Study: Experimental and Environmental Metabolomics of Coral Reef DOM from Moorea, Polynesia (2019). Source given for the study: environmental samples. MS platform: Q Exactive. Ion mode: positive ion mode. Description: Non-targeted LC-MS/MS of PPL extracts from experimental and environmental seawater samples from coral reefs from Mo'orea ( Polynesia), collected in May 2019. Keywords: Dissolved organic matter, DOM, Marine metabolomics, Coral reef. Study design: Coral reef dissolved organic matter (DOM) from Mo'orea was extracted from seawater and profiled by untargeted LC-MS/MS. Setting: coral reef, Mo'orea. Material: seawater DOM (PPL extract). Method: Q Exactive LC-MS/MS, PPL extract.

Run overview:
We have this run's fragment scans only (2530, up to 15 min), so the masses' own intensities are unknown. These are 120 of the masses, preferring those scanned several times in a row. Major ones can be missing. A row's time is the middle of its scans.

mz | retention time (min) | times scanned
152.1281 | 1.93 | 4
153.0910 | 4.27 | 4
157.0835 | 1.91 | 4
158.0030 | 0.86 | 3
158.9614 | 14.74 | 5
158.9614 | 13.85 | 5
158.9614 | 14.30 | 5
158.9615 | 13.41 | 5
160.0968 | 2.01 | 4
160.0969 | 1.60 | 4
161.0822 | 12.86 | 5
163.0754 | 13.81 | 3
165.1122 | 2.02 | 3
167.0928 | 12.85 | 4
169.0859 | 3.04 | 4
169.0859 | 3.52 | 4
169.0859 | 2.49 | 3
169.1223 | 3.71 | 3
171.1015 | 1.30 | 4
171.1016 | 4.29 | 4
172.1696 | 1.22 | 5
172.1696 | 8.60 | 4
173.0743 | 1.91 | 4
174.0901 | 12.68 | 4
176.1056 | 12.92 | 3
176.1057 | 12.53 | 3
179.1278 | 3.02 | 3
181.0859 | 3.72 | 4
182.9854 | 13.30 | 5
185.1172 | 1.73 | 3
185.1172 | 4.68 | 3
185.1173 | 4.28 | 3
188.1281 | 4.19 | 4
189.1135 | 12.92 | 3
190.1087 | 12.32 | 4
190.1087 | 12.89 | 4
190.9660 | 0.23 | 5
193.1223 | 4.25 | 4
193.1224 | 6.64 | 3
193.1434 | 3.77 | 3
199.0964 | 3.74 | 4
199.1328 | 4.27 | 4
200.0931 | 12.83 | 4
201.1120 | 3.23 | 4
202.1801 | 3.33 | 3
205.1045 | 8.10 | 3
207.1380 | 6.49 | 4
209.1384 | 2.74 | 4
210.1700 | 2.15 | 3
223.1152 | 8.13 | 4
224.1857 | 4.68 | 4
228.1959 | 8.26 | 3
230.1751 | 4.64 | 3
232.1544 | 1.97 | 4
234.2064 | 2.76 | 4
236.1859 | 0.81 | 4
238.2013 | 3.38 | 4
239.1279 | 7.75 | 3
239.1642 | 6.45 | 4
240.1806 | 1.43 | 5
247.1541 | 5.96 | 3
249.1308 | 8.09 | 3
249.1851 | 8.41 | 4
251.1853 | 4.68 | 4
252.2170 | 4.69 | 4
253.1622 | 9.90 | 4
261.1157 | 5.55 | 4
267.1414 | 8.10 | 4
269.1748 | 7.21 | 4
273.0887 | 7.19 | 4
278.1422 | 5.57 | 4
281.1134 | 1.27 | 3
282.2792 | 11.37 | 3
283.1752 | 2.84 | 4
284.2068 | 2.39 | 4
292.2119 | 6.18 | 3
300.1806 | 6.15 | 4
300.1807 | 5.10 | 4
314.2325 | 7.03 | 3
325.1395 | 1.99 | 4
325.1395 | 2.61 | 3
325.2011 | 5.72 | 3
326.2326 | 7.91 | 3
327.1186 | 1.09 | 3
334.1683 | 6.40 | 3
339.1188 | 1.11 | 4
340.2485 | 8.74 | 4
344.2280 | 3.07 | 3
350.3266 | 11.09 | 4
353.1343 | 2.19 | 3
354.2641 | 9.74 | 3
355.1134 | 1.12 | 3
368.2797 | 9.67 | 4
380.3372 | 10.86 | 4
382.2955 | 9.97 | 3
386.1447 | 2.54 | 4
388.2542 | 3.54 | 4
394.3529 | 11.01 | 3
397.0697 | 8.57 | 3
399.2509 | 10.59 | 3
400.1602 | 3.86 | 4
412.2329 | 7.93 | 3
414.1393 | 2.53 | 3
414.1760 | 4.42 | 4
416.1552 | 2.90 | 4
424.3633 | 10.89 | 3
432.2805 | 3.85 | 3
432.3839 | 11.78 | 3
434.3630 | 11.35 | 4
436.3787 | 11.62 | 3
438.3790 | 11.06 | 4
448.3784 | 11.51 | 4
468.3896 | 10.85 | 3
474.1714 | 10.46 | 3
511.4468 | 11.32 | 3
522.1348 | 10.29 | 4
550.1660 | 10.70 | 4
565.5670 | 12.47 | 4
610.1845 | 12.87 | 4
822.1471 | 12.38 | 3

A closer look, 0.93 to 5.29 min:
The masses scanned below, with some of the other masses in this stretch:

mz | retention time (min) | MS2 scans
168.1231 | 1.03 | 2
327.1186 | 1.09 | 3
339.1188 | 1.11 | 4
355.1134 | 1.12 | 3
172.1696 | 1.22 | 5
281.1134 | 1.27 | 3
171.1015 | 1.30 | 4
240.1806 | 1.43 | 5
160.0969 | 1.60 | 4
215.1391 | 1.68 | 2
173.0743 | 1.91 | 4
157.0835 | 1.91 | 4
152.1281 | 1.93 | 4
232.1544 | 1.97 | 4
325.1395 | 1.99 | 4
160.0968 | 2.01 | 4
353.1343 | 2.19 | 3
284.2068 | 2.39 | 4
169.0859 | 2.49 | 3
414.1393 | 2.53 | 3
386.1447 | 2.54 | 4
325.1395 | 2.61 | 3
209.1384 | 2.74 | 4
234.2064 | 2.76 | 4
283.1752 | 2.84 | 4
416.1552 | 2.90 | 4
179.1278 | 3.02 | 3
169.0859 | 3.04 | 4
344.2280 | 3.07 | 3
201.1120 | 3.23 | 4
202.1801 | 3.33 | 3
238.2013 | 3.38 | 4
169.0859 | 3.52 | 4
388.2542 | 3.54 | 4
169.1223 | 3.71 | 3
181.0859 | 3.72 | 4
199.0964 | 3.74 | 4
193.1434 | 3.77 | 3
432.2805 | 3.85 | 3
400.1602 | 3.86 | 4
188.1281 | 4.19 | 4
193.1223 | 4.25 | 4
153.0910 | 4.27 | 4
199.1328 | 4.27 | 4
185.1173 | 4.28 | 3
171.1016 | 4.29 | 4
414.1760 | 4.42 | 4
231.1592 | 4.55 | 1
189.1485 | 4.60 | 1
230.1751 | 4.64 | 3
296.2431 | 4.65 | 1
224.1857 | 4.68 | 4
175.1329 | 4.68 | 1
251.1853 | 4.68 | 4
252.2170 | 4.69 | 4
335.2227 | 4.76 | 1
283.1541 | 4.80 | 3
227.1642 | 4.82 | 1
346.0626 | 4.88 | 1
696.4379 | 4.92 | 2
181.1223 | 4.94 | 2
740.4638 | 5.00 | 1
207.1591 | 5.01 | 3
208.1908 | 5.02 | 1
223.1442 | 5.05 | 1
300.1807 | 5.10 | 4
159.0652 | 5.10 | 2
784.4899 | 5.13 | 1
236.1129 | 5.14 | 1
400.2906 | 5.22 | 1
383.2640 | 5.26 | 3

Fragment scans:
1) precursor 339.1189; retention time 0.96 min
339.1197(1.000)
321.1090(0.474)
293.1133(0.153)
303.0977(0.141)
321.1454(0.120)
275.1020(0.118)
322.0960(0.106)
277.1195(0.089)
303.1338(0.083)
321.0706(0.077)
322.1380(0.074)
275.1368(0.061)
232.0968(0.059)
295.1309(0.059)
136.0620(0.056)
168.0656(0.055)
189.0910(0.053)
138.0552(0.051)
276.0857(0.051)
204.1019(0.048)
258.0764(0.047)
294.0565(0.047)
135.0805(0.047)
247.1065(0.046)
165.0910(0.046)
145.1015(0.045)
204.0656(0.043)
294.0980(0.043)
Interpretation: Likely formula C15H18N2O7 ([M+H]+, ion C15H19N2O7+).
Peak assignments: 339.1197 precursor; 321.1090 C15H17N2O6+ (loss of H2O); 303.0977 C15H15N2O5+ (loss of 2 H2O); 294.0980 C14H16NO6+ (loss of CH3NO); 293.1133 C14H17N2O5+ (loss of CH2O2); 275.1020 C14H15N2O4+ (loss of CH2O2 + H2O); 258.0764 C14H12NO4+; 232.0968 C13H14NO3+; 204.1019 C12H14NO2+; 204.0656 C11H10NO3+; 189.0910 C12H13O2+; 168.0656 C8H10NO3+; 165.0910 C10H13O2+; 145.1015 C11H13+; 138.0552 C7H8NO2+; 135.0805 C9H11O+

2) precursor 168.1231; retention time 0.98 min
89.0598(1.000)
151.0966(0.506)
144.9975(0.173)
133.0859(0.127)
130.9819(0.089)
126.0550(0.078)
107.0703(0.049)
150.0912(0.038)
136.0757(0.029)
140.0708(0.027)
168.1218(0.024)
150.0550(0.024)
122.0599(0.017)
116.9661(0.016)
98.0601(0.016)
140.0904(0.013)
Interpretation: [M+NH4]+ of C6H14O4, probably Triethylene glycol, OCCOCCOCCO. Likely class: Organooxygen compounds.
Peak assignments: 168.1218 precursor; 151.0966 C6H15O4+ (loss of NH3); 133.0859 C6H13O3+ (loss of H2O + NH3); 107.0703 C4H11O3+ from *OCCOCCO; 89.0598 C4H9O2+ from *CCOCCO
Ranked candidates for C6H14O4 [M+NH4]+: Triethylene glycol, OCCOCCOCCO (80%); not listed (20%)

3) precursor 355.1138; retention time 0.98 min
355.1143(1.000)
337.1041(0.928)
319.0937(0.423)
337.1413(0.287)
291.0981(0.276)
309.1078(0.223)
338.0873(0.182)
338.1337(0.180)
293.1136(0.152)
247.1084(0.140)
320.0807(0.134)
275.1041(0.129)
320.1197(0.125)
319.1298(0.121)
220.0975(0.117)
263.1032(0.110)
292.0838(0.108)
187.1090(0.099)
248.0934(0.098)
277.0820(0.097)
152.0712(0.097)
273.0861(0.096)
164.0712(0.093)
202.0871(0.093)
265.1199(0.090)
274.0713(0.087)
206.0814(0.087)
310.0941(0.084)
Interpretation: Likely formula C15H18N2O8 ([M+H]+, ion C15H19N2O8+).
Peak assignments: 355.1143 precursor; 338.0873 C15H16NO8+ (loss of NH3); 337.1041 C15H17N2O7+ (loss of H2O); 309.1078 C14H17N2O6+ (loss of CH2O2); 293.1136 C14H17N2O5+ (loss of CH2O3); 291.0981 C14H15N2O5+ (loss of CH2O2 + H2O); 277.0820 C13H13N2O5+ (loss of C2H6O3); 274.0713 C14H12NO5+; 263.1032 C13H15N2O4+ (loss of C2H4O4); 247.1084 C13H15N2O3+; 220.0975 C12H14NO3+; 206.0814 C11H12NO3+; 202.0871 C12H12NO2+; 164.0712 C9H10NO2+; 152.0712 C8H10NO2+

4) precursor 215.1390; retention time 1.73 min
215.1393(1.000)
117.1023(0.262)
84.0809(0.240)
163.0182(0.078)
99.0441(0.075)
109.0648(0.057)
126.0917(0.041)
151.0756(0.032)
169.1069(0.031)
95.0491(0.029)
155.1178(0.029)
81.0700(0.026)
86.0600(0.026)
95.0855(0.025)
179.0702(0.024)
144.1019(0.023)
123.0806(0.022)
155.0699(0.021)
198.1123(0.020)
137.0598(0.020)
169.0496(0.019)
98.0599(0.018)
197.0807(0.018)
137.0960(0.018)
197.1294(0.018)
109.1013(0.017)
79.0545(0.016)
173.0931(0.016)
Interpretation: Likely formula C10H18N2O3 ([M+H]+, ion C10H19N2O3+).
Peak assignments: 215.1393 precursor; 198.1123 C10H16NO3+ (loss of NH3); 197.1294 C10H17N2O2+ (loss of H2O); 173.0931 C7H13N2O3+ (loss of C3H6); 155.1178 C8H15N2O+ (loss of C2H4O2); 155.0699 C8H11O3+ (loss of C2H8N2); 151.0756 C9H11O2+; 144.1019 C7H14NO2+ (loss of C3H5NO); 137.0960 C9H13O+ (loss of CH6N2O2); 137.0598 C8H9O2+; 126.0917 C7H12NO+ (loss of C3H7NO2); 123.0806 C8H11O+ (loss of C2H8N2O2); 117.1023 C5H13N2O+ (loss of C5H6O2); 109.1013 C8H13+; 109.0648 C7H9O+; 99.0441 C5H7O2+; 98.0599 C5H8NO+; 95.0855 C7H11+; 95.0491 C6H7O+; 86.0600 C4H8NO+; 84.0809 C5H10N+; 81.0700 C6H9+; 79.0545 C6H7+

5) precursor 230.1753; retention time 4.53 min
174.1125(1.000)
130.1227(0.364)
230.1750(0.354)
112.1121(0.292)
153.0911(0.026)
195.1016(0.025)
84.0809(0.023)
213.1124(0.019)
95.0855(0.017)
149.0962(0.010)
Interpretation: [M+H]+ of C12H23NO3, probably Icaridin, CCC(C)OC(=O)N1CCCCC1CCO. Likely class: Piperidines.
Peak assignments: 230.1750 precursor; 174.1125 C8H16NO3+ from *OC(=O)N1CCCCC1CCO; 130.1227 C7H16NO+ from *N1CCCCC1CCO; 112.1121 C7H14N+
Ranked candidates for C12H23NO3 [M+H]+: Icaridin, CCC(C)OC(=O)N1CCCCC1CCO (81%); not listed (19%)

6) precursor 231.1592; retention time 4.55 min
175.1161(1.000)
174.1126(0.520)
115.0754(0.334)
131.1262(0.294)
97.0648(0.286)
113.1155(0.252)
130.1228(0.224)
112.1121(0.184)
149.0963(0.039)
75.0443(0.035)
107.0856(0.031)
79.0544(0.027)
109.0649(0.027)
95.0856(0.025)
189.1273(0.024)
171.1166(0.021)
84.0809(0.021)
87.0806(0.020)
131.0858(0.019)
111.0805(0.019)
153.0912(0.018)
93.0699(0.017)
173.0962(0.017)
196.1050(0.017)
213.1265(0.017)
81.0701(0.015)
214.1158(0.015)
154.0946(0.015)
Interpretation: Composition C12H23O4+; not identified further. This scan alone may not settle the call. Some main peaks are unassigned, so the spectrum may be mixed.

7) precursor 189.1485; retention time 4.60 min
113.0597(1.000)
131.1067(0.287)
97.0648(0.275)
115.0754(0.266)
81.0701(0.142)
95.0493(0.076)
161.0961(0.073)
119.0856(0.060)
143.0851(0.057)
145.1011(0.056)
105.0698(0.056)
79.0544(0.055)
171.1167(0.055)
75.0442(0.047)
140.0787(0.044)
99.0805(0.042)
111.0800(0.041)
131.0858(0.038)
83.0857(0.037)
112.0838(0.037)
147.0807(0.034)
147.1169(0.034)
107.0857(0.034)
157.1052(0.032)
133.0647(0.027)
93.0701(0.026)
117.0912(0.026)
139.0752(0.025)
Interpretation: Likely formula C10H20O3 ([M+H]+, ion C10H21O3+).

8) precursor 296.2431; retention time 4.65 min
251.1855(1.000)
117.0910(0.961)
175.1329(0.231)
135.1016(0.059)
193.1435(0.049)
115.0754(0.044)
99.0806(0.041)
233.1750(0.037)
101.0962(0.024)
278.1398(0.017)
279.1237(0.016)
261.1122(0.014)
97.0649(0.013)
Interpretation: [M+NH4]+ of C14H30O5; best candidate, uncertain: CCOCC(C)OCC(C)OCC(C)OCC(C)O. Likely class: Organooxygen compounds.
Peak assignments: 251.1855 C12H27O5+ (loss of C2H7N); 193.1435 C9H21O4+; 135.1016 C6H15O3+; 117.0910 C6H13O2+; 115.0754 C6H11O2+; 99.0806 C6H11O+
Ranked candidates for C14H30O5 [M+NH4]+: CCOCC(C)OCC(C)OCC(C)OCC(C)O (62%); 2-[2-[2-(2-ethoxypropoxy)propoxy]propoxy]propan-1-ol, CCOC(C)COC(C)COC(C)COC(C)CO (6%); not listed (32%)

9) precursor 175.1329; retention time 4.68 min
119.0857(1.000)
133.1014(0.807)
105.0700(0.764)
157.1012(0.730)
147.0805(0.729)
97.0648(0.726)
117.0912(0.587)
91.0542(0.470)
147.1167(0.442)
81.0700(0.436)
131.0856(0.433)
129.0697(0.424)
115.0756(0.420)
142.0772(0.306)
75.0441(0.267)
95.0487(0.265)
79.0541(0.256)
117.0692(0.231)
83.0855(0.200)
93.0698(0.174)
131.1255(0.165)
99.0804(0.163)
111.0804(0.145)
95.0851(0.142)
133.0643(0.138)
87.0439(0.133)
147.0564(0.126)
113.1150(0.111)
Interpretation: Likely formula C9H18O3 ([M+H]+, ion C9H19O3+).

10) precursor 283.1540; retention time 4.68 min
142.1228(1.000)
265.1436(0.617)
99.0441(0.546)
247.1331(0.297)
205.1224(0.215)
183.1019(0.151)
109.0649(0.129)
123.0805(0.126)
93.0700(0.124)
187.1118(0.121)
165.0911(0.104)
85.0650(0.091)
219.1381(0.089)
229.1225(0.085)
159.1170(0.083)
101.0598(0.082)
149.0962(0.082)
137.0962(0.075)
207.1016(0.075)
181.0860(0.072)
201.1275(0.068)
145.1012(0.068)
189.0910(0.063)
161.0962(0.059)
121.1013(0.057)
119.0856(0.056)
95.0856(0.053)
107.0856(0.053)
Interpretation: Likely formula C15H22O5 ([M+H]+, ion C15H23O5+).
Peak assignments: 265.1436 C15H21O4+ (loss of H2O); 247.1331 C15H19O3+ (loss of 2 H2O); 229.1225 C15H17O2+ (loss of 3 H2O); 219.1381 C14H19O2+ (loss of CH2O2 + H2O); 207.1016 C12H15O3+ (loss of C3H8O2); 205.1224 C13H17O2+ (loss of C2H6O3); 201.1275 C14H17O+; 189.0910 C12H13O2+; 187.1118 C13H15O+; 183.1019 C10H15O3+; 181.0860 C10H13O3+; 165.0911 C10H13O2+; 161.0962 C11H13O+; 159.1170 C12H15+; 149.0962 C10H13O+; 145.1012 C11H13+; 137.0962 C9H13O+; 123.0805 C8H11O+; 119.0856 C9H11+; 109.0649 C7H9O+; 107.0856 C8H11+; 101.0598 C5H9O2+; 99.0441 C5H7O2+; 95.0856 C7H11+; 93.0700 C7H9+; 85.0650 C5H9O+
Ranked candidates for C15H22O5 [M+H]+: artemisinin, CC1CCC2C(C)C(=O)OC3OC4(C)CCC1C32OO4 (23%); CCC1C(=O)OC2OC3(C)CCC4CCCC1C42OO3 (7%); CC1COC2OC3(C)CCC4C(C)C(=O)CC1C24OO3 (6%); CC1CCC2CC(=O)OC3(C)OC4(C)CCC1C23OO4 (6%); CC12CC3OC4CCC(=O)OC4CC3OC1CCCO2 (5%); not listed (53%)

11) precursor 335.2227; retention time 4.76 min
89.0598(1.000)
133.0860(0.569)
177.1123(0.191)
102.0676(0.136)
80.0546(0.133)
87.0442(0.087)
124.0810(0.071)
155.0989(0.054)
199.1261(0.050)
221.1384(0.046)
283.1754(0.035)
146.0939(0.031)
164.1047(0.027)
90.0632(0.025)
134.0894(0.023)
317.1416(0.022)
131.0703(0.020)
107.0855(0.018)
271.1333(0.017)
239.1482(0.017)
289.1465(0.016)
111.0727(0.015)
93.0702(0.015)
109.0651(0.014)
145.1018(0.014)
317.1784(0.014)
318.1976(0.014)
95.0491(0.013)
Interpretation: Likely formula C20H30O4 ([M+H]+, ion C20H31O4+).
Peak assignments: 87.0442 C4H7O2+
Ranked candidates for C20H30O4 [M+H]+: Prostaglandin J2, CCCCCC(O)C=CC1C(=O)C=CC1CC=CCCCC(=O)O (28%); not listed (72%)

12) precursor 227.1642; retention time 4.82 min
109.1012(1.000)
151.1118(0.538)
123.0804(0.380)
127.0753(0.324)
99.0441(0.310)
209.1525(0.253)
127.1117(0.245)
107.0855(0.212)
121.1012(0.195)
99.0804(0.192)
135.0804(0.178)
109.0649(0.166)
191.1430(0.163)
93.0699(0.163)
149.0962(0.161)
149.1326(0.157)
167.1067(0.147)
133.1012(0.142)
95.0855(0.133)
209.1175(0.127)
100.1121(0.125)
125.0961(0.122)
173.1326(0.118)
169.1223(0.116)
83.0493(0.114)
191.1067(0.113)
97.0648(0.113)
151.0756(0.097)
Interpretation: Likely formula C13H22O3 ([M+H]+, ion C13H23O3+).
Peak assignments: 191.1430 C13H19O+ (loss of 2 H2O); 173.1326 C13H17+ (loss of 3 H2O); 169.1223 C10H17O2+ (loss of C3H6O); 167.1067 C10H15O2+ (loss of C3H8O); 151.1118 C10H15O+ (loss of C3H8O2); 149.1326 C11H17+ (loss of C2H6O3); 149.0962 C10H13O+; 133.1012 C10H13+; 127.1117 C8H15O+; 127.0753 C7H11O2+; 125.0961 C8H13O+; 123.0804 C8H11O+; 109.1012 C8H13+; 109.0649 C7H9O+; 107.0855 C8H11+; 99.0804 C6H11O+; 99.0441 C5H7O2+; 97.0648 C6H9O+; 95.0855 C7H11+; 93.0699 C7H9+; 83.0493 C5H7O+
Ranked candidates for C13H22O3 [M+H]+: 6,6-dimethyl-2,5,10-undecanetrione, CC(=O)CCCC(C)(C)C(=O)CCC(C)=O (19%); not listed (81%)

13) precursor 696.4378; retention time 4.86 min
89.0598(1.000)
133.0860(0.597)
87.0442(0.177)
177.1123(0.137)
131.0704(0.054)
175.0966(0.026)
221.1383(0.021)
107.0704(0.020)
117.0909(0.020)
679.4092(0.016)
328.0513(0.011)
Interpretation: [M+NH4]+ of C30H62O16, probably HO-PEG15-OH, OCCOCCOCCOCCOCCOCCOCCOCCOCCOCCOCCOCCOCCOCCOCCO. Likely class: Organooxygen compounds.
Peak assignments: 177.1123 C8H17O4+ from *CCOCCOCCOCCO; 133.0860 C6H13O3+ from *CCOCCOCCO; 131.0704 C6H11O3+; 89.0598 C4H9O2+ from *CCOCCO; 87.0442 C4H7O2+
Ranked candidates for C30H62O16 [M+NH4]+: HO-PEG15-OH, OCCOCCOCCOCCOCCOCCOCCOCCOCCOCCOCCOCCOCCOCCOCCO (89%); not listed (11%)

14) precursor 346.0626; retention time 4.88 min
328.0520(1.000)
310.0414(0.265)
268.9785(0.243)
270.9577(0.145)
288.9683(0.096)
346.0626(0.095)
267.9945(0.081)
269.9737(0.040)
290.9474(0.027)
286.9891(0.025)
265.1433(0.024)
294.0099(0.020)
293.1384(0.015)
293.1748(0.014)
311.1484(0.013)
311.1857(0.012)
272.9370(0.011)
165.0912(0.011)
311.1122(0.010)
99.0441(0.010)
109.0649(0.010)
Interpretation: Formula candidates: C21H13ClNO2+ 0.29. Losses from the precursor: H2O to 328.0520, 2 H2O to 310.0414.

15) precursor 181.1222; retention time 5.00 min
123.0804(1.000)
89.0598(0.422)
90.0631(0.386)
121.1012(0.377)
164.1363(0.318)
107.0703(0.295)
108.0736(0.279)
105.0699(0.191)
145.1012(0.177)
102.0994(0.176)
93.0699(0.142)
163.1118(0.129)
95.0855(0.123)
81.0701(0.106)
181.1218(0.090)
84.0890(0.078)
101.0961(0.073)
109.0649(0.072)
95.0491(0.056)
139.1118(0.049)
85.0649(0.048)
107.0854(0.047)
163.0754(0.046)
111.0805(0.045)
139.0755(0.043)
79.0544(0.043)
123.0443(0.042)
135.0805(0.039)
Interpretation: Likely formula C11H16O2 ([M+H]+, ion C11H17O2+).
Peak assignments: 181.1218 precursor; 163.1118 C11H15O+ (loss of H2O); 145.1012 C11H13+ (loss of 2 H2O); 139.1118 C9H15O+ (loss of C2H2O); 139.0755 C8H11O2+ (loss of C3H6); 123.0804 C8H11O+ (loss of C3H6O); 123.0443 C7H7O2+ (loss of C4H10); 111.0805 C7H11O+ (loss of C4H6O); 109.0649 C7H9O+ (loss of C4H8O); 107.0854 C8H11+ (loss of C3H6O2); 105.0699 C8H9+ (loss of C3H8O2); 101.0961 C6H13O+ (loss of C5H4O); 95.0855 C7H11+ (loss of C4H6O2); 95.0491 C6H7O+ (loss of C5H10O); 93.0699 C7H9+ (loss of C4H8O2); 85.0649 C5H9O+ (loss of C6H8O); 81.0701 C6H9+; 79.0544 C6H7+

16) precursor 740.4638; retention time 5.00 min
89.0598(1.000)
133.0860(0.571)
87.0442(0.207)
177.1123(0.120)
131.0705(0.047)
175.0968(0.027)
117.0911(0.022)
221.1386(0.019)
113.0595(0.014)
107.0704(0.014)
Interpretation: [M+NH4]+ of C32H66O17, probably HO-PEG16-OH, OCCOCCOCCOCCOCCOCCOCCOCCOCCOCCOCCOCCOCCOCCOCCOCCO. Likely class: Organooxygen compounds.
Peak assignments: 177.1123 C8H17O4+ from *CCOCCOCCOCCO; 133.0860 C6H13O3+ from *CCOCCOCCO; 131.0705 C6H11O3+; 89.0598 C4H9O2+ from *CCOCCO; 87.0442 C4H7O2+
Ranked candidates for C32H66O17 [M+NH4]+: HO-PEG16-OH, OCCOCCOCCOCCOCCOCCOCCOCCOCCOCCOCCOCCOCCOCCOCCOCCO (84%); not listed (16%)

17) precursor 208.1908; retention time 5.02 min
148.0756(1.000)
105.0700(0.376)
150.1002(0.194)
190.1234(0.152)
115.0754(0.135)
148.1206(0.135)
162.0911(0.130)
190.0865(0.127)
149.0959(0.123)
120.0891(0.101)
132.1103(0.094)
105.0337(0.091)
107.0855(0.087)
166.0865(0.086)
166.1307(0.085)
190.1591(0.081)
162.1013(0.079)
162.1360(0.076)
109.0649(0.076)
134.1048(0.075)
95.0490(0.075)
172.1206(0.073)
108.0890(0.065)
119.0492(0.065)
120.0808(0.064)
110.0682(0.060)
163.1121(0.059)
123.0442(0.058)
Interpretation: No annotation.

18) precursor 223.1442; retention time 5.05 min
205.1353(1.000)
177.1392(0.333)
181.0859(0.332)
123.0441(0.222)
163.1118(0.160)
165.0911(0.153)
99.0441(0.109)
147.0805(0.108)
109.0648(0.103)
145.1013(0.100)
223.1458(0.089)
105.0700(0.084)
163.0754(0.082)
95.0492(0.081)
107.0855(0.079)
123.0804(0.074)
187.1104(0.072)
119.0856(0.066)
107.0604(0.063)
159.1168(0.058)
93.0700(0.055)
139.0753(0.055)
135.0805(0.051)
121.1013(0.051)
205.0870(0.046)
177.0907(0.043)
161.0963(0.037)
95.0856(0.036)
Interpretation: Composition C12H19N2O2+; not identified further.

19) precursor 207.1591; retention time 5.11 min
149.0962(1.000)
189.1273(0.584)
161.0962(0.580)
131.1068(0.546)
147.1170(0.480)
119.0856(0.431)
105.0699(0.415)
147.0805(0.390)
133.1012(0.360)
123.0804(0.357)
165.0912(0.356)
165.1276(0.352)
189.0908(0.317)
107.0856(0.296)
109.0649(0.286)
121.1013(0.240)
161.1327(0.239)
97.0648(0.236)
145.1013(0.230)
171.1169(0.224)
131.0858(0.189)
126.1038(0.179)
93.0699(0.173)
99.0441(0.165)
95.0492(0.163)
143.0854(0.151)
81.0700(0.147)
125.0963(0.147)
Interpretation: Likely formula C10H22O4 ([M+H]+, ion C10H23O4+).

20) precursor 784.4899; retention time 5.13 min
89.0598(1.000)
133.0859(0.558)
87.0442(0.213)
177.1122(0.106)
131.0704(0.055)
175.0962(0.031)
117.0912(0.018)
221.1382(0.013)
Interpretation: [M+NH4]+ of C34H70O18, probably HO-PEG17-OH, OCCOCCOCCOCCOCCOCCOCCOCCOCCOCCOCCOCCOCCOCCOCCOCCOCCO. Likely class: Organooxygen compounds.
Peak assignments: 177.1122 C8H17O4+ from *CCOCCOCCOCCO; 133.0859 C6H13O3+ from *CCOCCOCCO; 131.0704 C6H11O3+; 89.0598 C4H9O2+ from *CCOCCO; 87.0442 C4H7O2+
Ranked candidates for C34H70O18 [M+NH4]+: HO-PEG17-OH, OCCOCCOCCOCCOCCOCCOCCOCCOCCOCCOCCOCCOCCOCCOCCOCCOCCO (87%); not listed (13%)

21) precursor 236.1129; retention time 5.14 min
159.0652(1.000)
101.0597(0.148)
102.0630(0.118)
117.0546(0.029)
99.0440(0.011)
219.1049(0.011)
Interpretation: [M+NH4]+ of C9H14O6, probably triacetin, CC(=O)OCC(COC(C)=O)OC(C)=O.
Peak assignments: 159.0652 C7H11O4+ (loss of C2H7NO2); 101.0597 C5H9O2+
Ranked candidates for C9H14O6 [M+NH4]+: triacetin, CC(=O)OCC(COC(C)=O)OC(C)=O (73%); 1,1-diacetyloxypropan-2-yl acetate, CC(=O)OC(C)C(OC(C)=O)OC(C)=O (6%); not listed (21%)

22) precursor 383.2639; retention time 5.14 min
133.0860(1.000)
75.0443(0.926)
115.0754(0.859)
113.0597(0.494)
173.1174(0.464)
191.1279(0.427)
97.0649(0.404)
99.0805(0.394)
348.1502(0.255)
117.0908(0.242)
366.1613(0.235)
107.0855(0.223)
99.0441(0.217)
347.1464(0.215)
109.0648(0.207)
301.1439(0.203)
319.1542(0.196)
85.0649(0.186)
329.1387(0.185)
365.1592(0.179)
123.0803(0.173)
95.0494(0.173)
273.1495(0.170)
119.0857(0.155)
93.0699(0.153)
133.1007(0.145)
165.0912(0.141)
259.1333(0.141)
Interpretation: Likely formula C18H38O8 ([M+H]+, ion C18H39O8+).
Peak assignments: 191.1279 C9H19O4+; 173.1174 C9H17O3+; 165.0912 C10H13O2+; 133.1007 C10H13+; 133.0860 C6H13O3+; 123.0803 C8H11O+; 119.0857 C9H11+; 117.0908 C6H13O2+; 115.0754 C6H11O2+; 113.0597 C6H9O2+; 109.0648 C7H9O+; 107.0855 C8H11+; 99.0805 C6H11O+; 99.0441 C5H7O2+; 97.0649 C6H9O+; 95.0494 C6H7O+; 93.0699 C7H9+; 85.0649 C5H9O+; 75.0443 C3H7O2+

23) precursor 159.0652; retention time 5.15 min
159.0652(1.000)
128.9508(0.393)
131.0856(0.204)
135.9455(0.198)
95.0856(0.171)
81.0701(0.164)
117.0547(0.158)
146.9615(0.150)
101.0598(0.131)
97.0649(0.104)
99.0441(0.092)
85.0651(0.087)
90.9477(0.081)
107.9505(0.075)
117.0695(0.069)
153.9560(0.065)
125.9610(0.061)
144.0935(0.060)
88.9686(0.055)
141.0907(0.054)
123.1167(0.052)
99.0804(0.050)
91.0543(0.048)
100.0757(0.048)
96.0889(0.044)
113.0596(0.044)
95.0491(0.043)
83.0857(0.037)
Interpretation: Ion formula probably C7H11O4+. Possibly formed in the source.

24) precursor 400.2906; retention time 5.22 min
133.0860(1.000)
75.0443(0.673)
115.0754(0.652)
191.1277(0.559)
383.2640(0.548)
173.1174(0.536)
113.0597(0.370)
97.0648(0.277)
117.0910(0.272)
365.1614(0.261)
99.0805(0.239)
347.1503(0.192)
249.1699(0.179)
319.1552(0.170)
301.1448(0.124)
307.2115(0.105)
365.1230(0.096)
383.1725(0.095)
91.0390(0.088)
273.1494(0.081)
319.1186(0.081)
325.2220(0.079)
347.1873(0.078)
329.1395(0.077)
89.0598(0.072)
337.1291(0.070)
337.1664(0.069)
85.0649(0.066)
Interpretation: Elutes with scan 22, and together they fit one molecule, C18H38O8, as [M+H]+ there and [M+NH4]+ here. [M+NH4]+ of C18H38O8; a weak lead is CC(O)COC(C)COCC(COCC(C)OC(C)CO)OCC(C)O or something close to it.
Peak assignments: 383.2640 C18H39O8+ (loss of NH3); 325.2220 C15H33O7+ (loss of C3H9NO); 307.2115 C15H31O6+; 191.1277 C9H19O4+; 173.1174 C9H17O3+; 133.0860 C6H13O3+; 117.0910 C6H13O2+; 115.0754 C6H11O2+; 113.0597 C6H9O2+; 99.0805 C6H11O+; 97.0648 C6H9O+; 91.0390 C3H7O3+; 89.0598 C4H9O2+; 85.0649 C5H9O+; 75.0443 C3H7O2+

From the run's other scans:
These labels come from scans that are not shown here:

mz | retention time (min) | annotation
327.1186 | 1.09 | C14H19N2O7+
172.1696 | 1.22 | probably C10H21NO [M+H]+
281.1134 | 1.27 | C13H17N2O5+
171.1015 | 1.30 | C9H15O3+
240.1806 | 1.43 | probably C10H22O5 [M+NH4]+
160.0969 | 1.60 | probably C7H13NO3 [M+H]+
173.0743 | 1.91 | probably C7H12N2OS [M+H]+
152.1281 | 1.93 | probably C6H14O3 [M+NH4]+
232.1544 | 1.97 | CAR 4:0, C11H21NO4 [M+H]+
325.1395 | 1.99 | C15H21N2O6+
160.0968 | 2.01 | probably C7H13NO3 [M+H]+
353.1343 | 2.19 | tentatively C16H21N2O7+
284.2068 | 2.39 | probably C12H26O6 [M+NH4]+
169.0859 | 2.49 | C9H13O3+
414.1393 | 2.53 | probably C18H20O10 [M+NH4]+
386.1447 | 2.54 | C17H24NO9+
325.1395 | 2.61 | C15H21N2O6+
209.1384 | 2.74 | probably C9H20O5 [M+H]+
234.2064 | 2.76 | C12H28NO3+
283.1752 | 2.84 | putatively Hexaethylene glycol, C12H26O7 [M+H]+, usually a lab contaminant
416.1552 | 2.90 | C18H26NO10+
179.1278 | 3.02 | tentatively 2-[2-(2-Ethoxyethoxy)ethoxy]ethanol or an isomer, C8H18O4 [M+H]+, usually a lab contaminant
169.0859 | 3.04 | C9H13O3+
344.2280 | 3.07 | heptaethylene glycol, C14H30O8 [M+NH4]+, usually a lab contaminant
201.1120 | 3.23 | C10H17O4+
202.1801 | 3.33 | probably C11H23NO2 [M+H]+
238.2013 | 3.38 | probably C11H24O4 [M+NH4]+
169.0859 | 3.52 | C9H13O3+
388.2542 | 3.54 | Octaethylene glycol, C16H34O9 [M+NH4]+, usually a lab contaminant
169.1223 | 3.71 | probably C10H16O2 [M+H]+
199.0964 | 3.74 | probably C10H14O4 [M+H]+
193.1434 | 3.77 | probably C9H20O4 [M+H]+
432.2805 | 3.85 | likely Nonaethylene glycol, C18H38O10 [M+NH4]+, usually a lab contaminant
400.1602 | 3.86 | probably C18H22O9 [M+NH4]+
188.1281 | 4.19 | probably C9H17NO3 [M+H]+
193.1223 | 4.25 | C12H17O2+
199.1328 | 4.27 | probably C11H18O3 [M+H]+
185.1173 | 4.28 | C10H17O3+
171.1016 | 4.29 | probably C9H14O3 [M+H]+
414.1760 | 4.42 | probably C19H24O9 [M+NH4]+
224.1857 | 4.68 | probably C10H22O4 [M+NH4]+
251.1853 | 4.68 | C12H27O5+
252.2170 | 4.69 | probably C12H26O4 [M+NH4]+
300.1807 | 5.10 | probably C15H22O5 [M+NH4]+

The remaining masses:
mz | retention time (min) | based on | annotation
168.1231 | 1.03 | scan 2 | likely Triethylene glycol, C6H14O4 [M+NH4]+, usually a lab contaminant
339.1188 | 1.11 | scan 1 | probably C15H18N2O7 [M+H]+
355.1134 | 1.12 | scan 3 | probably C15H18N2O8 [M+H]+
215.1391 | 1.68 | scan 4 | probably C10H18N2O3 [M+H]+
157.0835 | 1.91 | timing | probably [M+Na]+ of the molecule that gives 152.1281 (C6H14O3)
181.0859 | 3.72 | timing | probably [M+H-H2O]+ of the molecule that gives 199.0964 (C10H14O4)
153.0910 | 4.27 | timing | probably [M+H-H2O]+ of the molecule that gives 171.1016 (C9H14O3)
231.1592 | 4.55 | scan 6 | probably C12H23O4+ (the spectrum may be mixed)
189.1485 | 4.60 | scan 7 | probably C10H20O3 [M+H]+
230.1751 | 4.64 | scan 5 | likely Icaridin, C12H23NO3 [M+H]+
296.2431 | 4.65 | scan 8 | tentatively CCOCC(C)OCC(C)OCC(C)OCC(C)O, C14H30O5 [M+NH4]+, usually a lab contaminant
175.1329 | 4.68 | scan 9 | probably C9H18O3 [M+H]+
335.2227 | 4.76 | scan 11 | probably C20H30O4 [M+H]+
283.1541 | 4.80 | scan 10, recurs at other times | probably C15H22O5 [M+H]+ (perhaps background, or a peak's tail)
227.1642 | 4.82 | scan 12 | probably C13H22O3 [M+H]+
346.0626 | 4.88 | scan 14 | no label
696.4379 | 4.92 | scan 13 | likely HO-PEG15-OH, C30H62O16 [M+NH4]+, usually a lab contaminant
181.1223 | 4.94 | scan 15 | probably C11H16O2 [M+H]+
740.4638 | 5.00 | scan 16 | likely HO-PEG16-OH, C32H66O17 [M+NH4]+, usually a lab contaminant
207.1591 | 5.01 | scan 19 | probably C10H22O4 [M+H]+
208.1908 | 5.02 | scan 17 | no label
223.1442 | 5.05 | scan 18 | probably C12H19N2O2+
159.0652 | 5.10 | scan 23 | tentatively C7H11O4+
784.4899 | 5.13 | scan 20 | likely HO-PEG17-OH, C34H70O18 [M+NH4]+, usually a lab contaminant
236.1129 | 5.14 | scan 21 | likely triacetin, C9H14O6 [M+NH4]+
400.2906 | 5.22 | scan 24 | tentatively CC(O)COC(C)COCC(COCC(C)OC(C)CO)OCC(C)O or an isomer, C18H38O8 [M+NH4]+, usually a lab contaminant
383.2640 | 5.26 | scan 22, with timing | probably [M+H]+ of the molecule that gives 400.2906 (tentatively CC(O)COC(C)COCC(COCC(C)OC(C)CO)OCC(C)O or an isomer), usually a lab contaminant

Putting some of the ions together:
- At 1.93 min, 2 masses probably come from one molecule, C6H14O3: 152.1281 [M+NH4]+ and 157.0835 [M+Na]+.
- At 3.74 min, 2 masses probably come from one molecule, C10H14O4: 199.0964 [M+H]+ and 181.0859 [M+H-H2O]+.
- At 4.29 min, 2 masses probably come from one molecule, C9H14O3: 171.1016 [M+H]+ and 153.0910 [M+H-H2O]+.
- At 5.22 min, 2 masses probably come from one molecule, tentatively CC(O)COC(C)COCC(COCC(C)OC(C)CO)OCC(C)O or an isomer (C18H38O8), usually a lab contaminant: 400.2906 [M+NH4]+ and 383.2640 [M+H]+.